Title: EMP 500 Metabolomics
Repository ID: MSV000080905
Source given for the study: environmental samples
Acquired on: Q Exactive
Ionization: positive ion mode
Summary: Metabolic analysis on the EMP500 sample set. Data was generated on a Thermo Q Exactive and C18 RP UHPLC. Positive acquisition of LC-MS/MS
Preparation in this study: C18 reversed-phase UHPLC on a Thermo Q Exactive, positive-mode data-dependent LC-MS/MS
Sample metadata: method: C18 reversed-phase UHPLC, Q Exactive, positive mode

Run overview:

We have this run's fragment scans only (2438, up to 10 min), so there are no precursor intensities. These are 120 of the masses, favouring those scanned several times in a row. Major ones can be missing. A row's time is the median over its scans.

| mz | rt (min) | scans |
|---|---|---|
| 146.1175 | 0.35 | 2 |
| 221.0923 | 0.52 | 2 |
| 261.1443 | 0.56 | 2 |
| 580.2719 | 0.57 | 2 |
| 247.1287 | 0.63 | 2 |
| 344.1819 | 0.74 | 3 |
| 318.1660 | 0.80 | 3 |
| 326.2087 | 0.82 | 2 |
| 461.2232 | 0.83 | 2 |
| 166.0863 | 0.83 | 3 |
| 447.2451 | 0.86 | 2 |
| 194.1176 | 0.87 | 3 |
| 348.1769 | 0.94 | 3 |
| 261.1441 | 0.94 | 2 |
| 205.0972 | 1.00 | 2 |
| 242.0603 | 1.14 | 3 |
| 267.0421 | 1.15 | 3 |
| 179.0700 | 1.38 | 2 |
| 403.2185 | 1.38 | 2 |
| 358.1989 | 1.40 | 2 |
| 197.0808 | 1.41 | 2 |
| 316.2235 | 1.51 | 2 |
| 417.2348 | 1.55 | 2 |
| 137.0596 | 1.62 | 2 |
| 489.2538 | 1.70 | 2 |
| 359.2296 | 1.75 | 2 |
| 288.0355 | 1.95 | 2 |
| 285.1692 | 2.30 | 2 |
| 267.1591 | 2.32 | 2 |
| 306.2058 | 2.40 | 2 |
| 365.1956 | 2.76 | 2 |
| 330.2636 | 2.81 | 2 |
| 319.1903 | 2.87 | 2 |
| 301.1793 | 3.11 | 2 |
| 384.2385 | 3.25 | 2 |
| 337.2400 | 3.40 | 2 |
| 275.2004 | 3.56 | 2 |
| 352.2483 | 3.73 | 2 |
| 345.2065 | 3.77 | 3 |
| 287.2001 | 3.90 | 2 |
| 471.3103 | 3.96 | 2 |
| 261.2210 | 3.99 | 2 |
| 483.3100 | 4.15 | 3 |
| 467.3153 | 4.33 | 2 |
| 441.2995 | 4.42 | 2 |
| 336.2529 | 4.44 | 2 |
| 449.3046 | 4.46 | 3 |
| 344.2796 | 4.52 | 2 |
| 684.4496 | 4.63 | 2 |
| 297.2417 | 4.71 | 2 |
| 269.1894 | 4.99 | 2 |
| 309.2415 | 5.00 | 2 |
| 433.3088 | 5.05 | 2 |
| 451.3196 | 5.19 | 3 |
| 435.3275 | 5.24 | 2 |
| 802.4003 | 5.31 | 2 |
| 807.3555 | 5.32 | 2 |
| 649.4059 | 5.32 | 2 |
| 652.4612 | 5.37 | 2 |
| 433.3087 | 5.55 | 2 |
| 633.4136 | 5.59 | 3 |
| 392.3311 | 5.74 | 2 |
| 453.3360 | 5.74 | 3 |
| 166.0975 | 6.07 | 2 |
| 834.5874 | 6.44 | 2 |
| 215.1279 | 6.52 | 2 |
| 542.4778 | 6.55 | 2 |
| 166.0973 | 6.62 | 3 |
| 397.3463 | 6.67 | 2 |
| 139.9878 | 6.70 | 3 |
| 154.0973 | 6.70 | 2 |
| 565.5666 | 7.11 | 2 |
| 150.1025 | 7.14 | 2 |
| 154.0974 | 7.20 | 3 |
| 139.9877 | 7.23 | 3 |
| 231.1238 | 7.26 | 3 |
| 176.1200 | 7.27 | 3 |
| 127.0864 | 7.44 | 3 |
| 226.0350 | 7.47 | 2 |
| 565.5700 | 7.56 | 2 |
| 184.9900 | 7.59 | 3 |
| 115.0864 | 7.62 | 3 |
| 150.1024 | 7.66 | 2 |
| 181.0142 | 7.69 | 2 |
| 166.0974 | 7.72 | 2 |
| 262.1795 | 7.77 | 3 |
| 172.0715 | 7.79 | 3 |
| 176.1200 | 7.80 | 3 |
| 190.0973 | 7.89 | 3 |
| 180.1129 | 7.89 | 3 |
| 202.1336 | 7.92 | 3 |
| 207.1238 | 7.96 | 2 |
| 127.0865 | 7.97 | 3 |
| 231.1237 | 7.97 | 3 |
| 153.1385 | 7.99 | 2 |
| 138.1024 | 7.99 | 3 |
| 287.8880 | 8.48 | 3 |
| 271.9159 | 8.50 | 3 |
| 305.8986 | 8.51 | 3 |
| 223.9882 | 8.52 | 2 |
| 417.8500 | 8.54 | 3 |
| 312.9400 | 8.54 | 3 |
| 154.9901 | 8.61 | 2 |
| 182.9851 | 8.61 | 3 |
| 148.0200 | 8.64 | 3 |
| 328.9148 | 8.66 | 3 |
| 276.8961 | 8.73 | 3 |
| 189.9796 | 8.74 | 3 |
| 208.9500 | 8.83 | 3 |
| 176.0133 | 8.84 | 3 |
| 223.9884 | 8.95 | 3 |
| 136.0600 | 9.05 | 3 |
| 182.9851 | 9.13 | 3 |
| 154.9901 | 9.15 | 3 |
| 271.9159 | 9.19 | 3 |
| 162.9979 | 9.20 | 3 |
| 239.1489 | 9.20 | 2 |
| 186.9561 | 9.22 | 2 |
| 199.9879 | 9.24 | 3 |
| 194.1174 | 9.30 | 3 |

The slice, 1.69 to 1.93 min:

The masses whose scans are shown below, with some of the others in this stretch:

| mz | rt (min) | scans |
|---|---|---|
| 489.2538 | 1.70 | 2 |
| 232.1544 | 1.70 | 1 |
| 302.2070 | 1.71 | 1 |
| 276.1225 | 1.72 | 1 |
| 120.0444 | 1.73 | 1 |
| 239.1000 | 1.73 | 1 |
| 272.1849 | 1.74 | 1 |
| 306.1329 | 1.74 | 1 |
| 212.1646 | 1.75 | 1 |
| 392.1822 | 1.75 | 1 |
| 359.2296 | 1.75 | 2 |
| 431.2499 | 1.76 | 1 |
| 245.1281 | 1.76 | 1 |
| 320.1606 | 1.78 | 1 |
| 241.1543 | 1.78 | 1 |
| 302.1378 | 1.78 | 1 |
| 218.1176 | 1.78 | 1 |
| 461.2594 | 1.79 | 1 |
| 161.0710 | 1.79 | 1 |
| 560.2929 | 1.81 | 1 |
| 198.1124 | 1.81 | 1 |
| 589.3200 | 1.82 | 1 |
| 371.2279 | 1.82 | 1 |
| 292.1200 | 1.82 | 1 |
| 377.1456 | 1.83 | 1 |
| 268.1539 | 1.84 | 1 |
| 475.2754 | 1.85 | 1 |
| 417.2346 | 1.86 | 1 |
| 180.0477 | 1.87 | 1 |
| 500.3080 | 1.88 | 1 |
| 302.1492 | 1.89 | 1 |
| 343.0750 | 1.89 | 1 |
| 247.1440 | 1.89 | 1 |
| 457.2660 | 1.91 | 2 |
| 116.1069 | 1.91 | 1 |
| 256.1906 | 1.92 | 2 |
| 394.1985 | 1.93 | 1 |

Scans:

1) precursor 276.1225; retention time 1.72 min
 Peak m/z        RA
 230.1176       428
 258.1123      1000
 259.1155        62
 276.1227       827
Ion C15H18NO4+, likely [M+H]+ of C15H17NO4; structure open. Confidence 0.96.
Peak assignments:
276.1227 = C15H18NO4+ (precursor)
258.1123 = C15H16NO3+ loss of H2O
230.1176 = C14H16NO2+ loss of CH2O2

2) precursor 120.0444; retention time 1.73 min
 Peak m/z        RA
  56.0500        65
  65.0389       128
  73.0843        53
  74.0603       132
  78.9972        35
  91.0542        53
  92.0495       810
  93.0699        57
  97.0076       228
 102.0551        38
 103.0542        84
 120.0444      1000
Likely 2-Aminobenzoic acid, Nc1ccccc1C(=O)O (C7H7NO2, [M+H-H2O]+). Confidence 0.78.
Ranked candidates for C7H7NO2 [M+H-H2O]+:
2-Aminobenzoic acid, Nc1ccccc1C(=O)O, p=0.78
none of these, p=0.22
Peak assignments:
120.0444 = C7H6NO+ (precursor)
92.0495 = C6H6N+ loss of CO
65.0389 = C5H5+ loss of C2HNO

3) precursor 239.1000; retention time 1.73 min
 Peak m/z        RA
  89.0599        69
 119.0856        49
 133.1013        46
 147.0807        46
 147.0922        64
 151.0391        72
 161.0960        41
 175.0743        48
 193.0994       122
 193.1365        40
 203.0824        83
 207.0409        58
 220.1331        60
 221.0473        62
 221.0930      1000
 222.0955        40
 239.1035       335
Small ions: 89.0599 C4H9O2+.

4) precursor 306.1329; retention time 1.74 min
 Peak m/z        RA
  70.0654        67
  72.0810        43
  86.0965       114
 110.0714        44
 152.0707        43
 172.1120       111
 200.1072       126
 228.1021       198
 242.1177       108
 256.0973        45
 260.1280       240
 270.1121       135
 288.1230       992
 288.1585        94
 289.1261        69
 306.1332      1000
Composition C16H20NO5+; not identified further. Confidence 0.99.
Peak assignments:
306.1332 = C16H20NO5+ (precursor)
288.1230 = C16H18NO4+ loss of H2O
270.1121 = C16H16NO3+ loss of 2 H2O
260.1280 = C15H18NO3+ loss of CH2O2
256.0973 = C15H14NO3+
242.1177 = C15H16NO2+ loss of CH2O2 + H2O
228.1021 = C14H14NO2+ loss of C2H6O3
200.1072 = C13H14NO+
172.1120 = C12H14N+
152.0707 = C8H10NO2+
86.0965 = C5H12N+
72.0810 = C4H10N+
70.0654 = C4H8N+

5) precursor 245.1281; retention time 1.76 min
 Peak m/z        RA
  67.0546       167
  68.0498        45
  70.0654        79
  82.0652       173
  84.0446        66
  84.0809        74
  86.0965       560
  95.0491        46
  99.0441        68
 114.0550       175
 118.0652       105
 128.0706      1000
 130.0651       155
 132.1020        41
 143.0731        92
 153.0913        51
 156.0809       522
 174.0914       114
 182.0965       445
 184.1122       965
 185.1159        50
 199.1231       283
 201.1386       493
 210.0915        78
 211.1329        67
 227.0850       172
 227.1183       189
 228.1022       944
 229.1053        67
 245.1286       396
Composition C14H17N2O2+; not identified further. Confidence 0.99.
Peak assignments:
245.1286 = C14H17N2O2+ (precursor)
228.1022 = C14H14NO2+ loss of NH3
227.1183 = C14H15N2O+ loss of H2O
210.0915 = C14H12NO+ loss of H2O + NH3
201.1386 = C13H17N2+ loss of CO2
199.1231 = C13H15N2+ loss of CH2O2
184.1122 = C13H14N+ loss of CH3NO2
182.0965 = C13H12N+ loss of CH5NO2
174.0914 = C11H12NO+ loss of C3H5NO
156.0809 = C11H10N+ loss of C3H7NO2
153.0913 = C9H13O2+ loss of C5H4N2
130.0651 = C9H8N+
128.0706 = C6H10NO2+
118.0652 = C8H8N+
114.0550 = C5H8NO2+
99.0441 = C5H7O2+
95.0491 = C6H7O+
86.0965 = C5H12N+
84.0809 = C5H10N+
84.0446 = C4H6NO+
82.0652 = C5H8N+
70.0654 = C4H8N+
68.0498 = C4H6N+
67.0546 = C5H7+

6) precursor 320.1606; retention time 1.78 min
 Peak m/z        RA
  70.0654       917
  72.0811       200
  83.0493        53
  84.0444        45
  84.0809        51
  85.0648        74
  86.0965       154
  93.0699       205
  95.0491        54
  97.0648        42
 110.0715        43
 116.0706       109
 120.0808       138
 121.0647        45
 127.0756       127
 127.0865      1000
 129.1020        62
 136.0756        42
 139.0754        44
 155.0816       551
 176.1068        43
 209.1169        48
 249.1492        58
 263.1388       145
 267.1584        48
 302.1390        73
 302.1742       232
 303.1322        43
Composition C16H22N3O4+; not identified further. Confidence 1.00.
Peak assignments:
263.1388 = C14H19N2O3+ loss of C2H3NO
249.1492 = C15H21O3+ loss of CHN3O
209.1169 = C12H17O3+
176.1068 = C11H14NO+
155.0816 = C7H11N2O2+
139.0754 = C8H11O2+
136.0756 = C8H10NO+
129.1020 = C6H13N2O+
127.0865 = C6H11N2O+
127.0756 = C7H11O2+
121.0647 = C8H9O+
120.0808 = C8H10N+
116.0706 = C5H10NO2+
110.0715 = C5H8N3+
97.0648 = C6H9O+
95.0491 = C6H7O+
93.0699 = C7H9+
86.0965 = C5H12N+
85.0648 = C5H9O+
84.0809 = C5H10N+
84.0444 = C4H6NO+
83.0493 = C5H7O+
72.0811 = C4H10N+
70.0654 = C4H8N+

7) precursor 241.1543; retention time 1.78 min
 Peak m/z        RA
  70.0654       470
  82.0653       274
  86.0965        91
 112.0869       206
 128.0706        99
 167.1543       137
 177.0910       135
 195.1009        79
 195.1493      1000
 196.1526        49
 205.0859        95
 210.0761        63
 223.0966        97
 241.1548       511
Ion C12H21N2O3+, likely [M+H]+ of C12H20N2O3; structure open. Confidence 0.79.
Ranked candidates for C12H20N2O3 [M+H]+:
CCC(C)C(NC(=O)C1=NCCCC1)C(=O)O (in silico), p=0.11
CC(C)CC(NC(=O)C1=NCCCC1)C(=O)O (in silico), p=0.03
none of these, p=0.86
Peak assignments:
241.1548 = C12H21N2O3+ (precursor)
195.1493 = C11H19N2O+ loss of CH2O2
195.1009 = C11H15O3+ loss of CH6N2
177.0910 = C11H13O2+
167.1543 = C10H19N2+ loss of C2H2O3
128.0706 = C6H10NO2+
86.0965 = C5H12N+
82.0653 = C5H8N+
70.0654 = C4H8N+

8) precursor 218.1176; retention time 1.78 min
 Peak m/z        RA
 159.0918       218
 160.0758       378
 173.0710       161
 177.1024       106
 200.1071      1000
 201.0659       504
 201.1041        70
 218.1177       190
Best ion formula, uncertain: C13H16NO2+. Confidence 0.87.
Peak assignments:
218.1177 = C13H16NO2+ (precursor)
200.1071 = C13H14NO+ loss of H2O
160.0758 = C10H10NO+ loss of C3H6O

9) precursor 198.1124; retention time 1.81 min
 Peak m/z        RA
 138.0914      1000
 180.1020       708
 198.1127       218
Ion C10H16NO3+, likely [M+H]+ of C10H15NO3; structure open. Confidence 0.93.
Peak assignments:
198.1127 = C10H16NO3+ (precursor)
180.1020 = C10H14NO2+ loss of H2O
138.0914 = C8H12NO+ loss of C2H4O2

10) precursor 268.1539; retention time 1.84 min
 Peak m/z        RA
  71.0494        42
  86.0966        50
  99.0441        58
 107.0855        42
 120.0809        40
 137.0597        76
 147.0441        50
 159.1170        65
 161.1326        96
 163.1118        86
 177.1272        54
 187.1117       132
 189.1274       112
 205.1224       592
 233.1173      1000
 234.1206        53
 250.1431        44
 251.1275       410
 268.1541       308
Composition C14H22NO4+; not identified further. Confidence 1.00.
Peak assignments:
268.1541 = C14H22NO4+ (precursor)
251.1275 = C14H19O4+ loss of NH3
250.1431 = C14H20NO3+ loss of H2O
233.1173 = C14H17O3+ loss of H2O + NH3
205.1224 = C13H17O2+ loss of CH5NO2
189.1274 = C13H17O+ loss of CH5NO3
187.1117 = C13H15O+
177.1272 = C12H17O+ loss of C2H5NO3
163.1118 = C11H15O+
161.1326 = C12H17+
147.0441 = C9H7O2+
137.0597 = C8H9O2+
107.0855 = C8H11+
99.0441 = C5H7O2+
71.0494 = C4H7O+

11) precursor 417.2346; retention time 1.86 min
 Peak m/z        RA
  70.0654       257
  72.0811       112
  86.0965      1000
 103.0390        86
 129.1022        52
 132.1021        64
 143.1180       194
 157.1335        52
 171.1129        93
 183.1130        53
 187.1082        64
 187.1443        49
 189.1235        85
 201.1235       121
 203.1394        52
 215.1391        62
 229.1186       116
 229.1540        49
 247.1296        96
Ion C18H33N4O7+, likely [M+H]+ of C18H32N4O7; structure open. Confidence 0.95.
Peak assignments:
247.1296 = C10H19N2O5+
229.1540 = C11H21N2O3+
229.1186 = C10H17N2O4+
215.1391 = C10H19N2O3+
203.1394 = C9H19N2O3+
201.1235 = C9H17N2O3+
189.1235 = C8H17N2O3+
187.1443 = C9H19N2O2+
187.1082 = C8H15N2O3+
183.1130 = C9H15N2O2+
171.1129 = C8H15N2O2+
157.1335 = C8H17N2O+
143.1180 = C7H15N2O+
132.1021 = C6H14NO2+
129.1022 = C6H13N2O+
103.0390 = C4H7O3+
86.0965 = C5H12N+
72.0811 = C4H10N+
70.0654 = C4H8N+

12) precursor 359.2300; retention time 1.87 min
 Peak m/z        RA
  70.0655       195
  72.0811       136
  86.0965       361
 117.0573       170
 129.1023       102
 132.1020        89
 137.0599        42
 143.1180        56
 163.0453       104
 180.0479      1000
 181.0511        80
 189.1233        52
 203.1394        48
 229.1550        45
Ion C16H31N4O5+, likely [M+H]+ of C16H30N4O5; structure open. A better scan would help confirm this. Confidence 0.87.
Peak assignments:
229.1550 = C11H21N2O3+
203.1394 = C9H19N2O3+
189.1233 = C8H17N2O3+
143.1180 = C7H15N2O+
137.0599 = C8H9O2+
132.1020 = C6H14NO2+
129.1023 = C6H13N2O+
117.0573 = C8H7N+•
86.0965 = C5H12N+
72.0811 = C4H10N+
70.0655 = C4H8N+

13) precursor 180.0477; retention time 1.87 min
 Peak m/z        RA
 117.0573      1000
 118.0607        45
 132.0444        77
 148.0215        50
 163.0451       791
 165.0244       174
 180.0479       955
Composition C9H10NOS+; not identified further. Confidence 1.00.
Peak assignments:
180.0479 = C9H10NOS+ (precursor)
165.0244 = C8H7NOS+•
163.0451 = C9H9NS+•
148.0215 = C8H6NS+ loss of CH4O
132.0444 = C8H6NO+ loss of CH4S
117.0573 = C8H7N+•

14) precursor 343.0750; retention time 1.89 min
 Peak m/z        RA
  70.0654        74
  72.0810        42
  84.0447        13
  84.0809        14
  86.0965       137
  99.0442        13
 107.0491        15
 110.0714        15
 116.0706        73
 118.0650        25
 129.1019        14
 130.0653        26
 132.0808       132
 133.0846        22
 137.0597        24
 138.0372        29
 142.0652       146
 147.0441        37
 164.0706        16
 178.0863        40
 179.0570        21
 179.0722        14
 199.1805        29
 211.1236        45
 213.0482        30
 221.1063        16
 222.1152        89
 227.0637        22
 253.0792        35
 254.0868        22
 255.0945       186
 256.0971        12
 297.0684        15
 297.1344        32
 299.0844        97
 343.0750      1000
Ion C17H15N2O4S+, likely [M+H]+ of C17H14N2O4S; structure open. Confidence 0.74.
Ranked candidates for C17H14N2O4S [M+H]+:
O=C1c2ccccc2S(=O)(=O)N1CC1CC(c2ccccc2)=NO1, p=0.39
Cc1cc(S(=O)(=O)O)c(N=Nc2cccc3ccccc23)cc1O (in silico), p=0.03
none of these, p=0.58
Peak assignments:
343.0750 = C17H15N2O4S+ (precursor)
299.0844 = C16H15N2O2S+ loss of CO2
297.0684 = C16H13N2O2S+ loss of CH2O2
255.0945 = C15H15N2S+ loss of C2O4
254.0868 = C15H14N2S+•
253.0792 = C15H13N2S+ loss of C2H2O4
227.0637 = C13H11N2S+
222.1152 = C15H14N2+•
221.1063 = C15H13N2+
213.0482 = C12H9N2S+
211.1236 = C14H15N2+
179.0570 = C9H9NO3+•
164.0706 = C9H10NO2+
147.0441 = C9H7O2+
142.0652 = C10H8N+
138.0372 = C7H8NS+
137.0597 = C8H9O2+
132.0808 = C9H10N+
130.0653 = C9H8N+
118.0650 = C8H8N+
107.0491 = C7H7O+
99.0442 = C5H7O2+
84.0447 = C4H6NO+
70.0654 = C4H8N+

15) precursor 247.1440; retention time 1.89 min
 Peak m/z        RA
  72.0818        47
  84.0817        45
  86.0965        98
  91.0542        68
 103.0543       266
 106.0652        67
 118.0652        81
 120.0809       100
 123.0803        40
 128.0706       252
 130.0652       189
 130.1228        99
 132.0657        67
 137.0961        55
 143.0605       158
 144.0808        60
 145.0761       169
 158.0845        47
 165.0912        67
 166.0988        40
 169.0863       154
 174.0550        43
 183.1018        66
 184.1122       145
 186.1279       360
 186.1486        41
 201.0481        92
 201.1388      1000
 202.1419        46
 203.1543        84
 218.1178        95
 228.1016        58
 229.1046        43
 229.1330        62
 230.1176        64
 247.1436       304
Composition C14H19N2O2+; not identified further. Confidence 0.99.
Peak assignments:
247.1436 = C14H19N2O2+ (precursor)
230.1176 = C14H16NO2+ loss of NH3
229.1330 = C14H17N2O+ loss of H2O
218.1178 = C13H16NO2+ loss of CH3N
203.1543 = C13H19N2+ loss of CO2
201.1388 = C13H17N2+ loss of CH2O2
186.1279 = C13H16N+ loss of CH3NO2
184.1122 = C13H14N+ loss of CH5NO2
174.0550 = C10H8NO2+ loss of C4H11N
165.0912 = C10H13O2+ loss of C4H6N2
145.0761 = C9H9N2+
144.0808 = C10H10N+
143.0605 = C9H7N2+
137.0961 = C9H13O+
130.0652 = C9H8N+
128.0706 = C6H10NO2+
123.0803 = C8H11O+
120.0809 = C8H10N+
118.0652 = C8H8N+
106.0652 = C7H8N+
103.0543 = C8H7+
91.0542 = C7H7+
86.0965 = C5H12N+
84.0817 = C5H10N+

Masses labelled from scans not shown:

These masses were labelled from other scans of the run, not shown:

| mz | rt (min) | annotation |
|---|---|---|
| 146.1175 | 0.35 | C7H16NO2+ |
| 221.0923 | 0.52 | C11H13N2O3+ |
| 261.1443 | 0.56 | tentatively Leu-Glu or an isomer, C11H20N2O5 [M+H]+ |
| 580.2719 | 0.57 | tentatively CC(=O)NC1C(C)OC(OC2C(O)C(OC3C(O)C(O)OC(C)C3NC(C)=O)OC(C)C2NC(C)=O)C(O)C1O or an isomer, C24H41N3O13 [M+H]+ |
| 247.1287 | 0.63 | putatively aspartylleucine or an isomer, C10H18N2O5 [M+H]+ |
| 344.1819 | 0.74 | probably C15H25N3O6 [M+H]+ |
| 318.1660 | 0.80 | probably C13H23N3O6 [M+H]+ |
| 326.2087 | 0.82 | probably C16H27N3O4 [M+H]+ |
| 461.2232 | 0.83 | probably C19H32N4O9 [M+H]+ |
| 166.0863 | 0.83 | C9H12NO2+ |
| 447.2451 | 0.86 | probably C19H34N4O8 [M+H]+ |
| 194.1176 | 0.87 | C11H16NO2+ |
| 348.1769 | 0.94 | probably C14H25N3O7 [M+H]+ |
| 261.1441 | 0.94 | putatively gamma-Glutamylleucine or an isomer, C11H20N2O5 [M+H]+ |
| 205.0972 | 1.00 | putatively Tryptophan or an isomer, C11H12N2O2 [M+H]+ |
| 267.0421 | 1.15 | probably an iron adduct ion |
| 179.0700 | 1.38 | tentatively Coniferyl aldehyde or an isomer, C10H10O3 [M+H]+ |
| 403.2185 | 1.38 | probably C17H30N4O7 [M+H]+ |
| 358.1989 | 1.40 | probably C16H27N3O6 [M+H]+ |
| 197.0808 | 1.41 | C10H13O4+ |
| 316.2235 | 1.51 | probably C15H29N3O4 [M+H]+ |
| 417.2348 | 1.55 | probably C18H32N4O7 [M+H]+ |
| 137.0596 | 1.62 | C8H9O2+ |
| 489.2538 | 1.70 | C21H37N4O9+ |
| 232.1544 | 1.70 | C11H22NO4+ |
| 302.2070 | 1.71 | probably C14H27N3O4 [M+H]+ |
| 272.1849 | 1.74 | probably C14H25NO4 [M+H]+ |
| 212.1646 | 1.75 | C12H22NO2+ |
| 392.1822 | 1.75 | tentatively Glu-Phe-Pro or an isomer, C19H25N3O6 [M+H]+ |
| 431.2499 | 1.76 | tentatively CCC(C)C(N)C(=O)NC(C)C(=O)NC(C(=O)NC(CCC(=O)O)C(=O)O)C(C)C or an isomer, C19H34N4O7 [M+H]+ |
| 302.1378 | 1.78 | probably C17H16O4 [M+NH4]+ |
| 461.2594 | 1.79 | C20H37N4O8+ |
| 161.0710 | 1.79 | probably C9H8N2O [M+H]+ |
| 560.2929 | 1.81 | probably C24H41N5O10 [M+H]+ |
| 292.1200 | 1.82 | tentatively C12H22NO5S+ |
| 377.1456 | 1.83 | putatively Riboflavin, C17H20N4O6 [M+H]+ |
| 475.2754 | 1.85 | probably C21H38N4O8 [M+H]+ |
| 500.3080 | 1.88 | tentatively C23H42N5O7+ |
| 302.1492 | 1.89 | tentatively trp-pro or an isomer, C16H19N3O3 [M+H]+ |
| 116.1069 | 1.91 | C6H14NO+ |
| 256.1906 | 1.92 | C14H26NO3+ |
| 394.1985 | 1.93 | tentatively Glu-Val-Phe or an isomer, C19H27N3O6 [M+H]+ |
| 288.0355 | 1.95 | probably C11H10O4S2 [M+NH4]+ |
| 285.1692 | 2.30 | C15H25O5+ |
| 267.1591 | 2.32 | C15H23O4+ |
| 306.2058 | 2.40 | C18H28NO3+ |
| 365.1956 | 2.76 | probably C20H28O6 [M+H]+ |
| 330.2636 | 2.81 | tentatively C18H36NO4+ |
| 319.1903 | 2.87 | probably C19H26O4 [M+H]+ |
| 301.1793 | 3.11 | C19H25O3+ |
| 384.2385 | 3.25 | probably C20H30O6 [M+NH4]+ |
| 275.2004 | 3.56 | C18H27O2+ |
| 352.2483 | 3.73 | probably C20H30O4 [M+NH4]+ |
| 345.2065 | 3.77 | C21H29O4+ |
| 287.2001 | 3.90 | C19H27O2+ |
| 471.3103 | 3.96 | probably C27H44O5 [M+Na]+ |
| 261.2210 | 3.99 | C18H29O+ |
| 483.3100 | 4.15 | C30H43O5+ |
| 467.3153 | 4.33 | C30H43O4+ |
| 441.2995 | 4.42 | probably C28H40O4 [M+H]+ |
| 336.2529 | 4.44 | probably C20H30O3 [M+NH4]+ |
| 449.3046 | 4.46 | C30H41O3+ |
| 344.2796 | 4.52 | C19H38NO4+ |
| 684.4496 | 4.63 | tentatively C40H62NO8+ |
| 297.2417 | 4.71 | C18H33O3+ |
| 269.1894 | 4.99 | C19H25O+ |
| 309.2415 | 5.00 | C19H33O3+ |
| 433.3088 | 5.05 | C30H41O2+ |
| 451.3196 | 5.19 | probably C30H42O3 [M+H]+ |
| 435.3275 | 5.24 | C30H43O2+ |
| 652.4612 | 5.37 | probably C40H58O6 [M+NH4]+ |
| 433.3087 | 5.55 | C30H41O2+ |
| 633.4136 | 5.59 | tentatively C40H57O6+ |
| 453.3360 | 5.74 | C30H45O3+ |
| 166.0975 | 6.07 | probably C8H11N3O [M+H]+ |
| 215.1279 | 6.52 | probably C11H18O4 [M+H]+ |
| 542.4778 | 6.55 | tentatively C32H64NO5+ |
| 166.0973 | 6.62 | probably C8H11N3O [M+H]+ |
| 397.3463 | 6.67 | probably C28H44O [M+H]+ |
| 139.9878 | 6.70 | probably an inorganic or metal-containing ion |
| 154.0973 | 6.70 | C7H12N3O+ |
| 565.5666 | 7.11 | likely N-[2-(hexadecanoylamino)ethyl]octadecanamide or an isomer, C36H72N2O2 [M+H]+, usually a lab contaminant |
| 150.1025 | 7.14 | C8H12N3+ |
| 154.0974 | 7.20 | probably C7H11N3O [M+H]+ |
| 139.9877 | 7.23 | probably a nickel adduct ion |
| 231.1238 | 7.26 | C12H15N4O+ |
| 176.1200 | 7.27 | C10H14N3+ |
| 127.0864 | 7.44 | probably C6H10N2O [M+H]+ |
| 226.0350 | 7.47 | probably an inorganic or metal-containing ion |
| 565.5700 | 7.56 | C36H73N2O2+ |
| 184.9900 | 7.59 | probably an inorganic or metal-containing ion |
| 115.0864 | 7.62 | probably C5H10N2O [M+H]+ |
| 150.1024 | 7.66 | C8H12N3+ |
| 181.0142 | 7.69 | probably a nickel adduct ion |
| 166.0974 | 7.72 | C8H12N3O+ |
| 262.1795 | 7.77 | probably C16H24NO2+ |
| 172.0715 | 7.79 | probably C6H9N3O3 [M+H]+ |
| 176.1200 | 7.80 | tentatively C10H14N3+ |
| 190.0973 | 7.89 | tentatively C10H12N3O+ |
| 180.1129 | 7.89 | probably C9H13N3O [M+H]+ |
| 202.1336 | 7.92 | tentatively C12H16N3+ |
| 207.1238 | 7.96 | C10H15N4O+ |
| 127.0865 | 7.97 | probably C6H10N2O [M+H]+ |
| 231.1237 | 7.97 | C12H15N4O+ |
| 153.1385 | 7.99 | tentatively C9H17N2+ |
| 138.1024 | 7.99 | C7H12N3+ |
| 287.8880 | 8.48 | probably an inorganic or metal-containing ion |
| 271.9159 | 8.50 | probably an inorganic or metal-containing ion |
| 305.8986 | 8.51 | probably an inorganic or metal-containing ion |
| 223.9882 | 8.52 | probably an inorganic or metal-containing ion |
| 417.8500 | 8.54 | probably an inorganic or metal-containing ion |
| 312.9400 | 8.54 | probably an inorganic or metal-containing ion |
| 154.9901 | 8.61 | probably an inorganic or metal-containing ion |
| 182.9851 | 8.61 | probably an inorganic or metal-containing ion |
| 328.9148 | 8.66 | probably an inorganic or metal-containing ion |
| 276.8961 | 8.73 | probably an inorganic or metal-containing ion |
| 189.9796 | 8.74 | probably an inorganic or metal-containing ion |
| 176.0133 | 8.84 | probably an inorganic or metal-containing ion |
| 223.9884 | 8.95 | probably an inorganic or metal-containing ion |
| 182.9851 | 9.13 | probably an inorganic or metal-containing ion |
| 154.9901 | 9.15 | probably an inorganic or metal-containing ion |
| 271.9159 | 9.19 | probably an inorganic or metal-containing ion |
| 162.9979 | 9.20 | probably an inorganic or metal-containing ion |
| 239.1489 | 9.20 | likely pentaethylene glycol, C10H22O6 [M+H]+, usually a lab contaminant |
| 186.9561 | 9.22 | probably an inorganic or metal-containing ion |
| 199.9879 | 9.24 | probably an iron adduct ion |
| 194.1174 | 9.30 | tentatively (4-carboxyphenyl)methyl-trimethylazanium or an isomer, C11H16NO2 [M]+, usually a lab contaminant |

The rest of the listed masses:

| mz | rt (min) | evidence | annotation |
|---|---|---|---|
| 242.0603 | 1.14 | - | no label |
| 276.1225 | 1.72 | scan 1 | probably C15H17NO4 [M+H]+ |
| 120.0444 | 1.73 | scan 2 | likely 2-Aminobenzoic acid, C7H7NO2 [M+H-H2O]+ |
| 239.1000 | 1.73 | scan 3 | no label |
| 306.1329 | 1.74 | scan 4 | C16H20NO5+ |
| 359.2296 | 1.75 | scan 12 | probably C16H30N4O5 [M+H]+ |
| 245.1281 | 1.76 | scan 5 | C14H17N2O2+ |
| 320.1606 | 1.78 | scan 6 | C16H22N3O4+ |
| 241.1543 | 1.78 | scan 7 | probably C12H20N2O3 [M+H]+ |
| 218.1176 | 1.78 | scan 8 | tentatively C13H16NO2+ |
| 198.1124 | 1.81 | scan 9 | probably C10H15NO3 [M+H]+ |
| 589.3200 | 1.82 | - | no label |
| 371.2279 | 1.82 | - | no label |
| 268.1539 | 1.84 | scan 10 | C14H22NO4+ |
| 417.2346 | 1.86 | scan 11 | probably C18H32N4O7 [M+H]+ |
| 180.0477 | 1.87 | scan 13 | C9H10NOS+ |
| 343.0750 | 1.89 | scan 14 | probably C17H14N2O4S [M+H]+ |
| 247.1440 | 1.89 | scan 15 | C14H19N2O2+ |
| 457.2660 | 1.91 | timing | probably [M+H-H2O]+ of the molecule that gives 475.2754 (C21H38N4O8) |
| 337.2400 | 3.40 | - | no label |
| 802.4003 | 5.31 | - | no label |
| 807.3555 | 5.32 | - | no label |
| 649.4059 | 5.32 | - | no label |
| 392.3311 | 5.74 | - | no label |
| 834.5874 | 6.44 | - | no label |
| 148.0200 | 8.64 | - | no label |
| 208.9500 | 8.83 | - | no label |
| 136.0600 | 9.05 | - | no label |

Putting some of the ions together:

- At 1.85 min, 2 masses probably come from one molecule, C21H38N4O8: 475.2754 [M+H]+ and 457.2660 [M+H-H2O]+.